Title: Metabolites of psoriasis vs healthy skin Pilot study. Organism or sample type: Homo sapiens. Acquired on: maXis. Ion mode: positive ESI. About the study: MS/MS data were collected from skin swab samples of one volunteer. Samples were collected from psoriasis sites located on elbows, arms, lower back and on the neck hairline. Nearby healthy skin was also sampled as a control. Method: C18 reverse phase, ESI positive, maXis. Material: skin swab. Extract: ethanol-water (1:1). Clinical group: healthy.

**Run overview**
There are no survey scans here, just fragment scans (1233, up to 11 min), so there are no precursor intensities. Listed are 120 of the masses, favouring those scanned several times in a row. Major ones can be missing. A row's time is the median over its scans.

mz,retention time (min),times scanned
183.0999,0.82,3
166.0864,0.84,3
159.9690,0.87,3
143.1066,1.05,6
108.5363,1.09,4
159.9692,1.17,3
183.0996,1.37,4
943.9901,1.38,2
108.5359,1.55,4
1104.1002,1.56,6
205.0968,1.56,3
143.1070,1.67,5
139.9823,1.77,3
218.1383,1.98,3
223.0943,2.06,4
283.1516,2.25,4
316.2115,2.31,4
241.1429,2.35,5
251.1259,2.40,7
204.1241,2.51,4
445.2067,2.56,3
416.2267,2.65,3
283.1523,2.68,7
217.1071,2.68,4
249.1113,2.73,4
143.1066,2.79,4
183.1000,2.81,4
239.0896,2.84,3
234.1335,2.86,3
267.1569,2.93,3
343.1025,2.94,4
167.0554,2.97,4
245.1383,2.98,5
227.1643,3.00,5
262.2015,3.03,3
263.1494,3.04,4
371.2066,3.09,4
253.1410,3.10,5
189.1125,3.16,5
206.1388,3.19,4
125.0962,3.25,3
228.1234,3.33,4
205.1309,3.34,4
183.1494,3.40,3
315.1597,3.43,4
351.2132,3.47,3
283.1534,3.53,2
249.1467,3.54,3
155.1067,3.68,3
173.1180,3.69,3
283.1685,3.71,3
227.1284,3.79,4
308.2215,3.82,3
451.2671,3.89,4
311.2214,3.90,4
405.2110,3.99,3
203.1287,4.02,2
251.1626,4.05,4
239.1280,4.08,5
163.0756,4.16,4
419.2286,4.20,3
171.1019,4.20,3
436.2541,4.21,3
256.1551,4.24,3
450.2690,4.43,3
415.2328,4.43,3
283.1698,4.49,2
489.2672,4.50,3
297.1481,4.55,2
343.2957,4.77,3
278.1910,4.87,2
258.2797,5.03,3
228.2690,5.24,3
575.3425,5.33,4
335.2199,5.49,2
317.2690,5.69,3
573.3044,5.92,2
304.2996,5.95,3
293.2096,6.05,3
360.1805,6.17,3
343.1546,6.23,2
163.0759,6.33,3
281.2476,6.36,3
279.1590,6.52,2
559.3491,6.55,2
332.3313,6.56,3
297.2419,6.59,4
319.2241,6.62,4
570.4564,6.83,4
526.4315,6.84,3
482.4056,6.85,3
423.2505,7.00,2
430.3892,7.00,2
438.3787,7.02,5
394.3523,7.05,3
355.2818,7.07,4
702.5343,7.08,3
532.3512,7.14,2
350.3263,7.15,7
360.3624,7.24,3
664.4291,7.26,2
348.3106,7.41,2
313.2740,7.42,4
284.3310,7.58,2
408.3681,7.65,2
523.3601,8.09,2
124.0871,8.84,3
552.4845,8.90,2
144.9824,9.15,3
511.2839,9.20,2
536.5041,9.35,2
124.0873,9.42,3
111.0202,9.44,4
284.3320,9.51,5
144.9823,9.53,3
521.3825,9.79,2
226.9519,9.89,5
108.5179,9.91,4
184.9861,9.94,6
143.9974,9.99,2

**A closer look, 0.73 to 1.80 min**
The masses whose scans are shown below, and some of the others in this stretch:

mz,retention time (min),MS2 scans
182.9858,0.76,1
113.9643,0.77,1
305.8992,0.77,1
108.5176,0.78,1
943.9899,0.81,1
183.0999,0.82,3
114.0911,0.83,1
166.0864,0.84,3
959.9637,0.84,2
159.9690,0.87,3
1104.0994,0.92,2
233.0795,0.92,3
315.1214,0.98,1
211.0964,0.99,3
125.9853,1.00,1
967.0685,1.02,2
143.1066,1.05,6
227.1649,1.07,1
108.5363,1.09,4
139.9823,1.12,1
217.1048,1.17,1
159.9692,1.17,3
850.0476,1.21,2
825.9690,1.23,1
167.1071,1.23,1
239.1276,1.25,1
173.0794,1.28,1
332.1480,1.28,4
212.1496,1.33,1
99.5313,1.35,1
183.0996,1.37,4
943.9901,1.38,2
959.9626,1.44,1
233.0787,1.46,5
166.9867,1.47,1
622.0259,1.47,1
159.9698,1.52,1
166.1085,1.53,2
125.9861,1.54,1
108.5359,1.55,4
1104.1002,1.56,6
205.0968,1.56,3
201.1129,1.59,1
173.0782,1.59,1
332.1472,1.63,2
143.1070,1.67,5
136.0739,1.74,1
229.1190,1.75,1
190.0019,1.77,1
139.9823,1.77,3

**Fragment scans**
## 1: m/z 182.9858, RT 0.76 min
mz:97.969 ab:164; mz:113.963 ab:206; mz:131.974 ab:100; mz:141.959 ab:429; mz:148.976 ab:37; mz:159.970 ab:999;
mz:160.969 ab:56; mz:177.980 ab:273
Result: Reads as inorganic or metal-containing ion. Confidence 0.80.

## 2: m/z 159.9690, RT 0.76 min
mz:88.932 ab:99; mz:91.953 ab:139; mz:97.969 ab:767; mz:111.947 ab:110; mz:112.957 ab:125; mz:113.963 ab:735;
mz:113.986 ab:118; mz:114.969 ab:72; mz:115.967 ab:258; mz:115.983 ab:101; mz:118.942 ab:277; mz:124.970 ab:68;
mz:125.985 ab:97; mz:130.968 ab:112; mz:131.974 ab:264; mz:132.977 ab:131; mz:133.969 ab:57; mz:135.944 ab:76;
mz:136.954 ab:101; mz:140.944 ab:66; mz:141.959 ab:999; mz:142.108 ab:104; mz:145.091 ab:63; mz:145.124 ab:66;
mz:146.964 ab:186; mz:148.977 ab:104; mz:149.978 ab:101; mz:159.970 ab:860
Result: Reads as inorganic or metal-containing ion. Confidence 0.80.

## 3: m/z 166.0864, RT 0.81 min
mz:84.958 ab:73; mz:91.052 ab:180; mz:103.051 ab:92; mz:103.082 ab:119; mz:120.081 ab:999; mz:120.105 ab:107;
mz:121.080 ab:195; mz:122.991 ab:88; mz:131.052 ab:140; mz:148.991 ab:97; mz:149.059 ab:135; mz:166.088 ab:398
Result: C9H12NO2+; most likely C9H11NO2 as [M+H]+. No structure assigned. This scan alone may not settle the call. Confidence 0.92.
Peaks:
166.088 precursor
149.059 C9H9O2+
120.081 C8H10N+

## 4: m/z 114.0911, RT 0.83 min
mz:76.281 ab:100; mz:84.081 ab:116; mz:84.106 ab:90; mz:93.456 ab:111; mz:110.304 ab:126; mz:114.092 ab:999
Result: Ion formula C6H12NO+; adduct and structure open. This scan alone may not settle the call.

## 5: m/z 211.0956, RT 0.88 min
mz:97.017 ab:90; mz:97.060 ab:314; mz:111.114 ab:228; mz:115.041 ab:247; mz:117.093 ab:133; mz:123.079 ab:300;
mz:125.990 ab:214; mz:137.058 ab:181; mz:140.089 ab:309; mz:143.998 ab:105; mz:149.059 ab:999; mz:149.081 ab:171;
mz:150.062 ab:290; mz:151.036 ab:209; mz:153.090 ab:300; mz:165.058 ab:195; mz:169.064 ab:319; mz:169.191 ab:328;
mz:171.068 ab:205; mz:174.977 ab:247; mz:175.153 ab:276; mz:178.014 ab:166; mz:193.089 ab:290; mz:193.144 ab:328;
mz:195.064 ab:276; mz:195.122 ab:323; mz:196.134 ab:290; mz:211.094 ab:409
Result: Ion formula probably C11H15O4+. This scan alone may not settle the call. Some main peaks are unassigned, so the spectrum may be mixed.

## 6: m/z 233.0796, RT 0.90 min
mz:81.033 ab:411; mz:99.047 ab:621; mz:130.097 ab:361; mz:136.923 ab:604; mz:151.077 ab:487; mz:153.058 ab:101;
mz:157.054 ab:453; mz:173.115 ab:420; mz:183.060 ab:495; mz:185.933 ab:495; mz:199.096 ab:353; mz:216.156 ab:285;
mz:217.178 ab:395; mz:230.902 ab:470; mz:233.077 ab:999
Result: Small ions: 130.097 C5H12N3O+, 81.033 C5H5O+. No formula scored well. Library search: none.

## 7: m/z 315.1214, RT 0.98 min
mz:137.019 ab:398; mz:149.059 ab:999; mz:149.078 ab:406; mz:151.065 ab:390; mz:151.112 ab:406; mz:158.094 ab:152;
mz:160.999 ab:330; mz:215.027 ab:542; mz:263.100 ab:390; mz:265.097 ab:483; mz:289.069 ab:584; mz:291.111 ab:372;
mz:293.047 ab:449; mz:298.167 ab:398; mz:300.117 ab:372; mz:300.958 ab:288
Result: Ion formula probably C18H19O5+. This scan alone may not settle the call. Some main peaks are unassigned, so the spectrum may be mixed.

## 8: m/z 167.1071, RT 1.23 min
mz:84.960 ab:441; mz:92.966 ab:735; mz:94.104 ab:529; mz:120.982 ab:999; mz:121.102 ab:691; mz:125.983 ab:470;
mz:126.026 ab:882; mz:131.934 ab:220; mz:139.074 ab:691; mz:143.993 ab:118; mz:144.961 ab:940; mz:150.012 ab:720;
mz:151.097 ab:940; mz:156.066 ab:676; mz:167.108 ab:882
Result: Ion formula probably C10H15O2+. This spectrum alone may not be enough to confirm it. Some main peaks are unassigned, so the spectrum may be mixed.

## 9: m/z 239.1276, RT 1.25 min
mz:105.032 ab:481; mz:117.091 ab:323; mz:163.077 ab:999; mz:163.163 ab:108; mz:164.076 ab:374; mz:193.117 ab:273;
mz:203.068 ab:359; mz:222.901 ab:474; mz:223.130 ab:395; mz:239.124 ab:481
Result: Ion formula probably C13H19O4+. Some main peaks are unassigned, so the spectrum may be mixed.

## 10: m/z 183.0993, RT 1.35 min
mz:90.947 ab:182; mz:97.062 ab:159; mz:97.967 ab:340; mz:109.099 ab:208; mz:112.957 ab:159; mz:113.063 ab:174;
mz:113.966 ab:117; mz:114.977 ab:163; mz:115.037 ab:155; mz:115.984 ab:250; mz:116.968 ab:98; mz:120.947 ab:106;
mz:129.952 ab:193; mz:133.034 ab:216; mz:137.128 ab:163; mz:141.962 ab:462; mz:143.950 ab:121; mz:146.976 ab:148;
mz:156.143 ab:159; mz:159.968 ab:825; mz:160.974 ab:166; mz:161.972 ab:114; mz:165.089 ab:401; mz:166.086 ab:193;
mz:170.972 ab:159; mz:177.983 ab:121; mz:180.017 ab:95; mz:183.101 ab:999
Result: Losses from the precursor: H2O to 165.089, C5H8 to 115.037, C2H2O3 to 109.099. No formula scored well. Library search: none.

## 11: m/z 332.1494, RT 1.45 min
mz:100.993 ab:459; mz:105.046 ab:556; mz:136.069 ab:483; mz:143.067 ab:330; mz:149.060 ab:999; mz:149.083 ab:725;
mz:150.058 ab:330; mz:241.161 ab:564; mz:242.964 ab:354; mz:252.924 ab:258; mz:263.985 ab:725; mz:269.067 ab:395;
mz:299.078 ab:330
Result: Ion formula C18H22NO5+; adduct and structure open. This scan alone may not settle the call. Some main peaks are unassigned, so the spectrum may be mixed.

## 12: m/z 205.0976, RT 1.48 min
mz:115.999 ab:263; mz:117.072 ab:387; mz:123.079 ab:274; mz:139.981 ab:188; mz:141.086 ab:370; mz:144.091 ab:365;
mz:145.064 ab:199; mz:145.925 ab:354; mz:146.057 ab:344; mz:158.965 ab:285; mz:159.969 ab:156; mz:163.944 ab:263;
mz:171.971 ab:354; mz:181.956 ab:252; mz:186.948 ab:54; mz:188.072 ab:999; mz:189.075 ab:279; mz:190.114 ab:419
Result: Ion formula probably C11H13N2O2+. Some main peaks are unassigned, so the spectrum may be mixed.

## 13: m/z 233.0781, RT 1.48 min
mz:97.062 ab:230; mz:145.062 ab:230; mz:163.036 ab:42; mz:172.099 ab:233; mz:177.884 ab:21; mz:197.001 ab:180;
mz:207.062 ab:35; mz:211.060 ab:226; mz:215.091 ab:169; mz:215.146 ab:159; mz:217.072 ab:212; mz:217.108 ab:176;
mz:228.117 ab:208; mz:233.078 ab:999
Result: Ion formula probably C11H14NaO4+. This ion alone may not settle the call.

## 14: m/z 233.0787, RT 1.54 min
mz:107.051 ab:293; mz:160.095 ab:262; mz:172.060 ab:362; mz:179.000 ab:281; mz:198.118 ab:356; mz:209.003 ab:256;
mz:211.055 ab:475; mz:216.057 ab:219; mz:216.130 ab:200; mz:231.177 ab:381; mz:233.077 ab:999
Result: Ion formula probably C11H14NaO4+. This ion alone may not settle the call. Some main peaks are unassigned, so the spectrum may be mixed.

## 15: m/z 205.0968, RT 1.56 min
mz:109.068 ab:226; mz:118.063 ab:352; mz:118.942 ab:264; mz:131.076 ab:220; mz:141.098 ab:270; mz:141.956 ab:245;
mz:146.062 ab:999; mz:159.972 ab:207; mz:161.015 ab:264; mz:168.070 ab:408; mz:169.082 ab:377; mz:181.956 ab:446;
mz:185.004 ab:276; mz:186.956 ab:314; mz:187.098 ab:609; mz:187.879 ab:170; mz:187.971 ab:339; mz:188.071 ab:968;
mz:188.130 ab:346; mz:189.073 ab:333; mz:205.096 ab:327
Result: Ion formula C11H13N2O2+; adduct and structure open. This scan alone may not settle the call. Some main peaks are unassigned, so the spectrum may be mixed.

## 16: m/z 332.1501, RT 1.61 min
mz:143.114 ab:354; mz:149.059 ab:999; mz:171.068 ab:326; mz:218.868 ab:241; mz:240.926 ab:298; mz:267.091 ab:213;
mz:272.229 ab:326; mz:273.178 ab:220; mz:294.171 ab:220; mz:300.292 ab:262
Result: Ion formula probably C18H22NO5+.

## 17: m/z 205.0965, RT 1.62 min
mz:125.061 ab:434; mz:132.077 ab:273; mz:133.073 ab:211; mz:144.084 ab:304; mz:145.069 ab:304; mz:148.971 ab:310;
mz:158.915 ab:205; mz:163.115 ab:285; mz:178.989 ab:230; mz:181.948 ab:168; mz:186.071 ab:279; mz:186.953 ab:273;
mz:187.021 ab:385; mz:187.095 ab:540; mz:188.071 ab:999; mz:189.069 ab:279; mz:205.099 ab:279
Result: Ion formula probably C11H13N2O2+. This scan alone may not settle the call. Some main peaks are unassigned, so the spectrum may be mixed.

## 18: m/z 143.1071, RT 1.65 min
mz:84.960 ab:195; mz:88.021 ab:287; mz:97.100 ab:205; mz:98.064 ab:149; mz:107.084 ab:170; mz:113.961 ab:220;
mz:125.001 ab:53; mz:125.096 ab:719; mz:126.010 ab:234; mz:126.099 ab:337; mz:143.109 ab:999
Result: Losses from the precursor: H2O to 125.096. Small ions: 125.096 C8H13O+. No formula scored well. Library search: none.

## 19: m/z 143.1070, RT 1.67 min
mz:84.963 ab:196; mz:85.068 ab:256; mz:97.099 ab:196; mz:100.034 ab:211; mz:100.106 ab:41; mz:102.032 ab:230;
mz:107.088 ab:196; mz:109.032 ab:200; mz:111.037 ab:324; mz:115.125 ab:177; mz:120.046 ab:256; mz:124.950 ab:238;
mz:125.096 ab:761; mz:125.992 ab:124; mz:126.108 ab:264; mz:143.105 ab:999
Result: Ion formula C8H15O2+; adduct and structure open.

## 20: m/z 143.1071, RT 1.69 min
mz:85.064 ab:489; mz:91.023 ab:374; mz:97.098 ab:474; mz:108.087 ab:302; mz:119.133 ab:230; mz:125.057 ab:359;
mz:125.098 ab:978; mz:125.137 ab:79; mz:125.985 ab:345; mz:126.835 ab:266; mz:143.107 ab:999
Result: C8H15O2+; most likely C8H14O2 as [M+H]+. No structure assigned.

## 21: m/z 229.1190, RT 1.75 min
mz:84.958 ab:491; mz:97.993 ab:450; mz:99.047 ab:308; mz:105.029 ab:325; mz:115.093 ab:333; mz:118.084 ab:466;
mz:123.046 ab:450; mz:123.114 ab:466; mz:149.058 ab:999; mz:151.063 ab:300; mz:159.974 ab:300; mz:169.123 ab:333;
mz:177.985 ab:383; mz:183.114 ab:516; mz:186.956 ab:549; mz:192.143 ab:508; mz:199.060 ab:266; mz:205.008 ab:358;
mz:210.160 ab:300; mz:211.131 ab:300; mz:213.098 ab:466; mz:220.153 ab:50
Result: Ion formula probably C10H17N2O4+. This scan alone may not settle the call. Some main peaks are unassigned, so the spectrum may be mixed.

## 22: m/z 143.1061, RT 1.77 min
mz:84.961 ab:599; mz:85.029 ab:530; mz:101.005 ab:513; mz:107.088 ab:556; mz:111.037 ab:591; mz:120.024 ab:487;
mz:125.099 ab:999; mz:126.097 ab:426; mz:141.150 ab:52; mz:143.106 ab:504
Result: Ion formula C8H15O2+; adduct and structure open. This scan alone may not settle the call.

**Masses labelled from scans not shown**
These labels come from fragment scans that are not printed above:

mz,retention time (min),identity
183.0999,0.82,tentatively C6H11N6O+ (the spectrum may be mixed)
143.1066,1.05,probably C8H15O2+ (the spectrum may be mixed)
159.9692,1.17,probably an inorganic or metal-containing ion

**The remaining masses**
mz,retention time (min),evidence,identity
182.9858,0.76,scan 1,probably an inorganic or metal-containing ion
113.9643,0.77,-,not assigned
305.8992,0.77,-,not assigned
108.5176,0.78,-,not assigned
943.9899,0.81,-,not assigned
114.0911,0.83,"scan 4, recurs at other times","probably C6H12NO+ (perhaps background, or a peak's tail)"
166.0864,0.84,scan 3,probably C9H11NO2 [M+H]+
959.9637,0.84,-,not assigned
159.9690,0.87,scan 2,probably an inorganic or metal-containing ion
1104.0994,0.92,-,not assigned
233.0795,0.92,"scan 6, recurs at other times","not assigned (perhaps background, or a peak's tail)"
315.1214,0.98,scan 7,tentatively C18H19O5+ (the spectrum may be mixed)
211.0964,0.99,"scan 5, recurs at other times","tentatively C11H15O4+ (the spectrum may be mixed) (perhaps background, or a peak's tail)"
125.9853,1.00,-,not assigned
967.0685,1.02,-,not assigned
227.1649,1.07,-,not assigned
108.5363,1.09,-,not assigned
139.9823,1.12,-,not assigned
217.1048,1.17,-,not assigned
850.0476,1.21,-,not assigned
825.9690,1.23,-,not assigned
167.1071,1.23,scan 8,tentatively C10H15O2+ (the spectrum may be mixed)
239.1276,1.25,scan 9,tentatively C13H19O4+ (the spectrum may be mixed)
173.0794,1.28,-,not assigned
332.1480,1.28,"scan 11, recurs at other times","probably C18H22NO5+ (the spectrum may be mixed) (perhaps background, or a peak's tail)"
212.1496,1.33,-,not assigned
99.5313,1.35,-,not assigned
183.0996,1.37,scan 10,not assigned
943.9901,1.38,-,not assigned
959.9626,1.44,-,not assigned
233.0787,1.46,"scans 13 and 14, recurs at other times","tentatively C11H14NaO4+ (perhaps background, or a peak's tail)"
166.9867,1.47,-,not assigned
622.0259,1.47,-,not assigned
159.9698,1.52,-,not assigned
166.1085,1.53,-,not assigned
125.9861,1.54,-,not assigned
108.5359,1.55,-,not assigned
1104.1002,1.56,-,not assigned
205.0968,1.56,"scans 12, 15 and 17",tentatively C11H13N2O2+ (the spectrum may be mixed)
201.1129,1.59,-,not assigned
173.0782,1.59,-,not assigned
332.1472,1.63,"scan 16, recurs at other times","tentatively C18H22NO5+ (perhaps background, or a peak's tail)"
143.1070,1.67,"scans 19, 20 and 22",probably C8H14O2 [M+H]+
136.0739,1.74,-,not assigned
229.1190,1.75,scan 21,tentatively C10H17N2O4+ (the spectrum may be mixed)
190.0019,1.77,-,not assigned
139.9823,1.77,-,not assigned